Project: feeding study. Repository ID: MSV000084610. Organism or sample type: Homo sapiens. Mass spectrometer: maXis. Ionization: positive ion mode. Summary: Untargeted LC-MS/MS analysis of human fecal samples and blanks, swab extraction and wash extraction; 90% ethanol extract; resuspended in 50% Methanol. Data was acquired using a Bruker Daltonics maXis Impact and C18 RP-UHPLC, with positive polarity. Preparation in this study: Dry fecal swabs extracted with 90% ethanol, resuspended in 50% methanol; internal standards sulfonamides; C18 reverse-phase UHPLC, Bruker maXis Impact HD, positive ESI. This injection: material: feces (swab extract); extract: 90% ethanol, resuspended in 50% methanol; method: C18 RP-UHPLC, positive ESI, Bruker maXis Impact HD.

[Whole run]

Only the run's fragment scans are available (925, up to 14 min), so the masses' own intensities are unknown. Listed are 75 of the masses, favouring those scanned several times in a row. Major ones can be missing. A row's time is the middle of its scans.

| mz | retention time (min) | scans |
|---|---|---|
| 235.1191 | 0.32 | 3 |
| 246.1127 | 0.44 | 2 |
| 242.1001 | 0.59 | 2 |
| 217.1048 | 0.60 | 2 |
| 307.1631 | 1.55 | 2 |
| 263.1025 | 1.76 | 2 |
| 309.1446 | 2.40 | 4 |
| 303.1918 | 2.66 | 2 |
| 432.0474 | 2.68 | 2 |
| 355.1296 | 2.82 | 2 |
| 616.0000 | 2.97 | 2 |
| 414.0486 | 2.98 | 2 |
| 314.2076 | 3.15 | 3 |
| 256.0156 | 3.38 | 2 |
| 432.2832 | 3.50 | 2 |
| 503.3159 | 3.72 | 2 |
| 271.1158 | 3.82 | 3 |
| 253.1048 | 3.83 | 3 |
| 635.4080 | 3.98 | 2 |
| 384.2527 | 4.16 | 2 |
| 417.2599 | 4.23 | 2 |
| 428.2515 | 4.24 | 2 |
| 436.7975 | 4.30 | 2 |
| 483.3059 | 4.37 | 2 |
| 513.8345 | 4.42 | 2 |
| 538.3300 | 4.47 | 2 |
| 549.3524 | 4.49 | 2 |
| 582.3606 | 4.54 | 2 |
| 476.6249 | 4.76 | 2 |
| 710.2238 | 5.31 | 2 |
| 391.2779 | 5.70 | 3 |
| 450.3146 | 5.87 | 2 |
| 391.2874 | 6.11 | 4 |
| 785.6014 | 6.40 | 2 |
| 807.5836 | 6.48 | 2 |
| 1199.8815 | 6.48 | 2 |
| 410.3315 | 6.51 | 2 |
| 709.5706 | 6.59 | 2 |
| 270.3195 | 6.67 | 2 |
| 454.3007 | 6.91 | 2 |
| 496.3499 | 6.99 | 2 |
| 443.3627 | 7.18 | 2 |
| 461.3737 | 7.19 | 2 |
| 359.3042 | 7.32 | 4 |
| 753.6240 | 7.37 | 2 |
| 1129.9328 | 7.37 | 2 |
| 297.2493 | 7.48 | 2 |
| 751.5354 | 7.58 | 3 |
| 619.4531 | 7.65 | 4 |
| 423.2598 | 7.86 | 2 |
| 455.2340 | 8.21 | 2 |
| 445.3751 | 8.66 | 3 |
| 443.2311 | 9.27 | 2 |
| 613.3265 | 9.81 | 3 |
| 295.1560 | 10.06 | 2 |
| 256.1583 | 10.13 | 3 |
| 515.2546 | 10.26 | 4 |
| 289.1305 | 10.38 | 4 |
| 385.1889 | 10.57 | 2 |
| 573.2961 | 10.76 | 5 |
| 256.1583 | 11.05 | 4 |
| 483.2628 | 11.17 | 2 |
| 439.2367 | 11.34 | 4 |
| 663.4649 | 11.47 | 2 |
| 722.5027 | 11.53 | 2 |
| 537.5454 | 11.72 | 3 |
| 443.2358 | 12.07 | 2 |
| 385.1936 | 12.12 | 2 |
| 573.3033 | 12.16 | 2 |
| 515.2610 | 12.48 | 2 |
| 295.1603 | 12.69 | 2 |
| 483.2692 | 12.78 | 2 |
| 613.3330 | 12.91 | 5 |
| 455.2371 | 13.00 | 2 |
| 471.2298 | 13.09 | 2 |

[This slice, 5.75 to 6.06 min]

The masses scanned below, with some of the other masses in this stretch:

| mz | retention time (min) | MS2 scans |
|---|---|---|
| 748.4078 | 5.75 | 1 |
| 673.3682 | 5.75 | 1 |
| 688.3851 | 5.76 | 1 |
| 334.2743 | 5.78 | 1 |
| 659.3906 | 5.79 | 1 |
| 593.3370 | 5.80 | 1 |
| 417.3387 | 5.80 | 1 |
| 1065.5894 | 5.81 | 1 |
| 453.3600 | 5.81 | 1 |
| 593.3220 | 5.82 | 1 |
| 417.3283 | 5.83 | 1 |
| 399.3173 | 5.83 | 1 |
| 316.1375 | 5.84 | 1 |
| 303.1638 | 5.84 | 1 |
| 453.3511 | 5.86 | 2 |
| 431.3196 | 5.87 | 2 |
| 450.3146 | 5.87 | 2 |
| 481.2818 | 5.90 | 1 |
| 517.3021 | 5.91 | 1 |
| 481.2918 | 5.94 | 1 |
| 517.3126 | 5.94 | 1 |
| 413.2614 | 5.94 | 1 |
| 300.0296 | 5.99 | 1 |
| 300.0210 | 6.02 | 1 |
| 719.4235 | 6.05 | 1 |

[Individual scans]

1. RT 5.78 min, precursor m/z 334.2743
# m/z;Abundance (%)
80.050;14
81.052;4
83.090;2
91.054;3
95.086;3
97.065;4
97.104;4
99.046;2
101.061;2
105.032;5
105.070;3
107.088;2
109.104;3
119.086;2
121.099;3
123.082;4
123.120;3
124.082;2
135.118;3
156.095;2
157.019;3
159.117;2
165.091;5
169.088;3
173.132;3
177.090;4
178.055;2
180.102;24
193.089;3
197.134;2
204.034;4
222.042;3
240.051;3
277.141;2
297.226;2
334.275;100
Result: Best ion formula, uncertain: C21H36NO2+.
Peak formulas, by exact mass:
m/z 334.275 C21H36NO2+ precursor
m/z 180.102 C10H14NO2+
m/z 177.090 C11H13O2+
m/z 173.132 C13H17+
m/z 165.091 C10H13O2+
m/z 159.117 C12H15+
m/z 135.118 C10H15+
m/z 123.082 C8H11O+
m/z 119.086 C9H11+
m/z 105.070 C8H9+
m/z 97.065 C6H9O+
m/z 95.086 C7H11+
m/z 91.054 C7H7+
m/z 80.050 C5H6N+
Possible structures for C21H32O2 [M+NH4]+ (probability):
Calusterone, CC1CC2=CC(=O)CCC2(C)C2CCC3(C)C(CCC3(C)O)C12: 0.28
pregnenolone, CC(=O)C1CCC2C3CC=C4CC(O)CCC4(C)C3CCC12C: 0.05
none of these: 0.67

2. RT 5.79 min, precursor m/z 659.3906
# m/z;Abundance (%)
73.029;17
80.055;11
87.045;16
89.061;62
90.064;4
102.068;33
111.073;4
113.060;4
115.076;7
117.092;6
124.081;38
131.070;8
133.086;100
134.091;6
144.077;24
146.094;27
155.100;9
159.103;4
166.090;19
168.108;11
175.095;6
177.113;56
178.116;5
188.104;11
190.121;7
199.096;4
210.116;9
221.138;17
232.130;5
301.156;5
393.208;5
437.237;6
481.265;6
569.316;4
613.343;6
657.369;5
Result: Best ion formula, uncertain: C32H51N8O7+. The call may need more than this one scan.
Peak formulas, by exact mass:
m/z 613.343 C30H45N8O6+ (loss of C2H6O)
m/z 301.156 C17H21N2O3+
m/z 188.104 C7H14N3O3+
m/z 159.103 C8H15O3+
m/z 144.077 C5H10N3O2+
m/z 131.070 C6H11O3+
m/z 117.092 C6H13O2+
m/z 115.076 C6H11O2+
m/z 113.060 C6H9O2+
m/z 87.045 C4H7O2+
m/z 73.029 C3H5O2+
Possible structures for C32H50N8O7 [M+H]+ (probability):
CC(C)CC(NC(=O)C(Cc1cnc[nH]1)NC(=O)C(N)C(C)C)C(=O)N1CCCC1C(=O)N1CCCC1C(=O)N1CCCC1C(=O)O: 0.18
CCC(C)C(NC(=O)C(Cc1cnc[nH]1)NC(=O)C(N)C(C)C)C(=O)N1CCCC1C(=O)N1CCCC1C(=O)N1CCCC1C(=O)O (in silico): 0.03
none of these: 0.79

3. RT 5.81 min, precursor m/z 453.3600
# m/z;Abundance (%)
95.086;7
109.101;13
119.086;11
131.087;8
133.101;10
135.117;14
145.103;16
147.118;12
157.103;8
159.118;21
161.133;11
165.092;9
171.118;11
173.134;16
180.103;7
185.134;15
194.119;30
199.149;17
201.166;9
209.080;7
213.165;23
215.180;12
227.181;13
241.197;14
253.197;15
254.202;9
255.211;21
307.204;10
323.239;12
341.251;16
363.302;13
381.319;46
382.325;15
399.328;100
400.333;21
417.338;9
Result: [M+H]+ of C27H48O5; probably 5beta-Bufol, CC(CCCC(C)(O)CO)C1CCC2C3C(O)CC4CC(O)CCC4(C)C3CC(O)C12C or a near isomer. Likely class: Steroids and steroid derivatives.
Peak formulas, by exact mass:
m/z 417.338 C27H45O3+ (loss of 2 H2O)
m/z 399.328 C27H43O2+ (loss of 3 H2O)
m/z 381.319 C27H41O+
m/z 241.197 C18H25+
m/z 227.181 C17H23+
m/z 215.180 C16H23+
m/z 213.165 C16H21+
m/z 209.080 C11H13O4+
m/z 199.149 C15H19+
m/z 185.134 C14H17+
m/z 173.134 C13H17+
m/z 171.118 C13H15+
m/z 165.092 C10H13O2+
m/z 161.133 C12H17+
m/z 159.118 C12H15+
m/z 147.118 C11H15+
m/z 135.117 C10H15+
m/z 133.101 C10H13+
m/z 131.087 C10H11+
m/z 119.086 C9H11+
m/z 109.101 C8H13+
m/z 95.086 C7H11+
Possible structures for C27H48O5 [M+H]+ (probability):
5beta-Bufol, CC(CCCC(C)(O)CO)C1CCC2C3C(O)CC4CC(O)CCC4(C)C3CC(O)C12C: 0.09
5b-Cholestane-3a,7a,12a,24,25-pentol, CC(CCC(O)C(C)(C)O)C1CCC2C3C(O)CC4CC(O)CCC4(C)C3CC(O)C12C: 0.06
5b-Cholestane-3a,7a,12a,23R,25-pentol, CC(CC(O)CC(C)(C)O)C1CCC2C3C(O)CC4CC(O)CCC4(C)C3CC(O)C12C: 0.05
5beta-cholestane-3alpha,7alpha,12alpha,24,26-pentol, CC(CO)C(O)CCC(C)C1CCC2C3C(O)CC4CC(O)CCC4(C)C3CC(O)C12C: 0.03
none of these: 0.77

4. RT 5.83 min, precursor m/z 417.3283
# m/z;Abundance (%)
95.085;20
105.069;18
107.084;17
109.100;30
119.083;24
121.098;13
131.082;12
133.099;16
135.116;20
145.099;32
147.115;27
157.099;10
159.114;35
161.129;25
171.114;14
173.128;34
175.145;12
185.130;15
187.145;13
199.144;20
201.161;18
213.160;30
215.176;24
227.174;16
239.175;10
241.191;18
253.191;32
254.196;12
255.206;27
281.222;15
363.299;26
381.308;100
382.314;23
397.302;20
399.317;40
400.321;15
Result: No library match. No formula scored well. Losses from the precursor: H2O to 399.317, 2 H2O to 381.308.

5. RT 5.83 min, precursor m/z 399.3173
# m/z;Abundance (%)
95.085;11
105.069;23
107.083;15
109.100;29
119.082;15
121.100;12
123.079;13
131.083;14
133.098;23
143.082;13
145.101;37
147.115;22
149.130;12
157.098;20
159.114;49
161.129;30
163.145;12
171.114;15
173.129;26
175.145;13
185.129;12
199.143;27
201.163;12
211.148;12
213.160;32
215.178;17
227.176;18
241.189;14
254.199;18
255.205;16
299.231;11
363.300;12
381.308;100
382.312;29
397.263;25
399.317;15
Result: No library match. No formula scored well. Losses from the precursor: H2O to 381.308. Low-mass fragments fit 95.085 C7H11+.

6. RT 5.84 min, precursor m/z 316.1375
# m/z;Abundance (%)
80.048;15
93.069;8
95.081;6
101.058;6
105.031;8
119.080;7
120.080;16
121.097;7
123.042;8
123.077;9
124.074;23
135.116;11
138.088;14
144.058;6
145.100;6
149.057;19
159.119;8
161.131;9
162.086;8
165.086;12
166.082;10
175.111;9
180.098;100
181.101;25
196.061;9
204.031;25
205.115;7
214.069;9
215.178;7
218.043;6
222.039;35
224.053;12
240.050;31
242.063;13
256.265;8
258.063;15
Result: Best ion formula, uncertain: C12H23NNaO7+. The call may need more than this one scan.

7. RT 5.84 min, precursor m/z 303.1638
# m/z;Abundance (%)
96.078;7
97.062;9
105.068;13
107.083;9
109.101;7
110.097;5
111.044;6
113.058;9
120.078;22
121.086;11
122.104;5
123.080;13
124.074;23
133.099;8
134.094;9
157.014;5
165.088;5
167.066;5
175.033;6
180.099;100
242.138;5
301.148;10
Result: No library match. No formula scored well. Low-mass fragments fit 121.086 C5H13O3+, 110.097 C7H12N+, 109.101 C8H13+.

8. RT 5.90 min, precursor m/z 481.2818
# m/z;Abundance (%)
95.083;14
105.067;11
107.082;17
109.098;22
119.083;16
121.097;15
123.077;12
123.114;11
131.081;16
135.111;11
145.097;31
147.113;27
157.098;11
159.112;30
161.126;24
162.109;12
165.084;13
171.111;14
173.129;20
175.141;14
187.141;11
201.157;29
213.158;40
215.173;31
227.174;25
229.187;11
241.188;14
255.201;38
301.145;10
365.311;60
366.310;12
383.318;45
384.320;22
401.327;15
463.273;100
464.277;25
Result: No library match. No formula scored well. Losses from the precursor: H2O to 463.273, SO3 to 401.327. Low-mass fragments fit 147.113 C6H15N2O2+, 145.097 C6H13N2O2+, 131.081 C5H11N2O2+, 121.097 C4H13N2O2+.

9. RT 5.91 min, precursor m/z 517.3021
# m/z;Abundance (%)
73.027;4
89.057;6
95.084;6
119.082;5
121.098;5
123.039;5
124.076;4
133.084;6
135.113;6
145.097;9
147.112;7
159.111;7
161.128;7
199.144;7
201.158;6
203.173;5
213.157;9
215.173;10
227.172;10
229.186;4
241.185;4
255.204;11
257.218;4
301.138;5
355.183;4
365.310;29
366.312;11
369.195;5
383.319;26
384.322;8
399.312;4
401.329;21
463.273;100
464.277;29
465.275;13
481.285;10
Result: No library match. No formula scored well. Low-mass fragments fit 147.112 C6H15N2O2+, 145.097 C6H13N2O2+, 135.113 C5H15N2O2+.

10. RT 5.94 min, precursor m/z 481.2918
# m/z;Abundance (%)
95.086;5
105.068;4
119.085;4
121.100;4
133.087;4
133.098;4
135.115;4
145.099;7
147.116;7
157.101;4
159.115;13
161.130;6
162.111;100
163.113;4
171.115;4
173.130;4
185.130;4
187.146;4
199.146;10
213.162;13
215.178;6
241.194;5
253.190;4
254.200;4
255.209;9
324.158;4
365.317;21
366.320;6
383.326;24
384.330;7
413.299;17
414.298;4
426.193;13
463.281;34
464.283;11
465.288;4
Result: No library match. No formula scored well. Losses from the precursor: H2O to 463.281. Low-mass fragments fit 95.086 C7H11+.

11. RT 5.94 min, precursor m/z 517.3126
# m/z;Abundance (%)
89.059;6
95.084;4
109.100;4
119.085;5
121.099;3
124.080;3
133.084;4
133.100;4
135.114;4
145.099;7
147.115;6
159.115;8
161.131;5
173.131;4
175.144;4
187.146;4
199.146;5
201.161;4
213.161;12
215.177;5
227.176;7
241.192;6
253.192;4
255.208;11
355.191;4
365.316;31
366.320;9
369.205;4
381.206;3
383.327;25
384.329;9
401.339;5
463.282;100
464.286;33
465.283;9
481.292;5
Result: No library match. No formula scored well. Losses from the precursor: 3 H2O to 463.282. Low-mass fragments fit 89.059 C4H9O2+.

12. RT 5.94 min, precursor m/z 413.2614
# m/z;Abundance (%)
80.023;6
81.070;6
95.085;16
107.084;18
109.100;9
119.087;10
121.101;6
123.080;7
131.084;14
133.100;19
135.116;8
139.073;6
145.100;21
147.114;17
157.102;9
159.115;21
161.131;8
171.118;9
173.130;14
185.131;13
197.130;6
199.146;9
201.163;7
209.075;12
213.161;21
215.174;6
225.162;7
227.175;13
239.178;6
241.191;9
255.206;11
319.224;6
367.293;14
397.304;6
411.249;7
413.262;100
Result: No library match. No formula scored well. Low-mass fragments fit 171.118 C13H15+, 157.102 C12H13+, 119.087 C9H11+, 81.070 C6H9+.

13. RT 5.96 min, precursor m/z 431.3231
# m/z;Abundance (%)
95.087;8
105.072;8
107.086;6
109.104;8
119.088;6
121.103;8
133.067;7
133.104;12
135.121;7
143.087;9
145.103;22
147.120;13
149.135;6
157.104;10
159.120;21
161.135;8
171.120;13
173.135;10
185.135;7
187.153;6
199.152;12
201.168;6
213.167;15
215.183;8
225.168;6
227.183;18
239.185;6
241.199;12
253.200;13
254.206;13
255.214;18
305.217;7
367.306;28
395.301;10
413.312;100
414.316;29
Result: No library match. No formula scored well. Losses from the precursor: H2O to 413.312, CH2O2 + H2O to 367.306. Low-mass fragments fit 107.086 C8H11+.

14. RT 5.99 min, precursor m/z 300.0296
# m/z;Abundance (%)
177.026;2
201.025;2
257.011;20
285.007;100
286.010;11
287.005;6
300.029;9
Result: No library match. Ranked ion formulas (unconfirmed): C10H10N3O6S+, score 0.47.

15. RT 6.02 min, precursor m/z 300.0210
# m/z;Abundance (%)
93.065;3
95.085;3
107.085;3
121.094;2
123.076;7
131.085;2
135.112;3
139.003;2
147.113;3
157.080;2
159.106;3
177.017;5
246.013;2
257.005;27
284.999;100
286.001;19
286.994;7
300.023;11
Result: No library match. Ranked ion formulas (unconfirmed): C11H11ClN3O3S+, score 0.26.

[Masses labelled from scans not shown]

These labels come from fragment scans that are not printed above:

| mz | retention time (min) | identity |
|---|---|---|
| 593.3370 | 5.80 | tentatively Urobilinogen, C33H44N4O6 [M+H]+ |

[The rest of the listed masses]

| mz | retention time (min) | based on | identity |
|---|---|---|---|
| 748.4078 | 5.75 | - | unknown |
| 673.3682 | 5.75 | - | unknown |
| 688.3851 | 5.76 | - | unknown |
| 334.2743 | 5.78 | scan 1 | tentatively C21H36NO2+ |
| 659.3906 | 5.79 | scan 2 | tentatively C32H51N8O7+ |
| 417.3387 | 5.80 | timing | probably [M+H-2H2O]+ of the molecule that gives 453.3600 (likely 5beta-Bufol or an isomer) |
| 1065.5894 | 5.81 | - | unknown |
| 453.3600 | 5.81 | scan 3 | likely 5beta-Bufol or an isomer, C27H48O5 [M+H]+ |
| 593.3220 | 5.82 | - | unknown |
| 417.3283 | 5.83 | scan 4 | unknown |
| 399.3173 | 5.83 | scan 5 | unknown |
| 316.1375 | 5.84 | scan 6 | tentatively C12H23NNaO7+ |
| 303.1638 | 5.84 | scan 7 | unknown |
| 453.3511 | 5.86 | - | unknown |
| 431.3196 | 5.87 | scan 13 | unknown |
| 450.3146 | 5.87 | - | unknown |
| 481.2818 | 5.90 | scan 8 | unknown |
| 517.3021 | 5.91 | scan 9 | unknown |
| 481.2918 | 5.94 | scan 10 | unknown |
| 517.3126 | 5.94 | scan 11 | unknown |
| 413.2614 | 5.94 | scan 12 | unknown |
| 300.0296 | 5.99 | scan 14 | unknown |
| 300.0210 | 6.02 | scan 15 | unknown |
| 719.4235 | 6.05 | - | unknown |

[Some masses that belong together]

- At 5.81 min, 2 masses probably come from one molecule, likely 5beta-Bufol or an isomer (C27H48O5): 453.3600 [M+H]+ and 417.3387 [M+H-2H2O]+.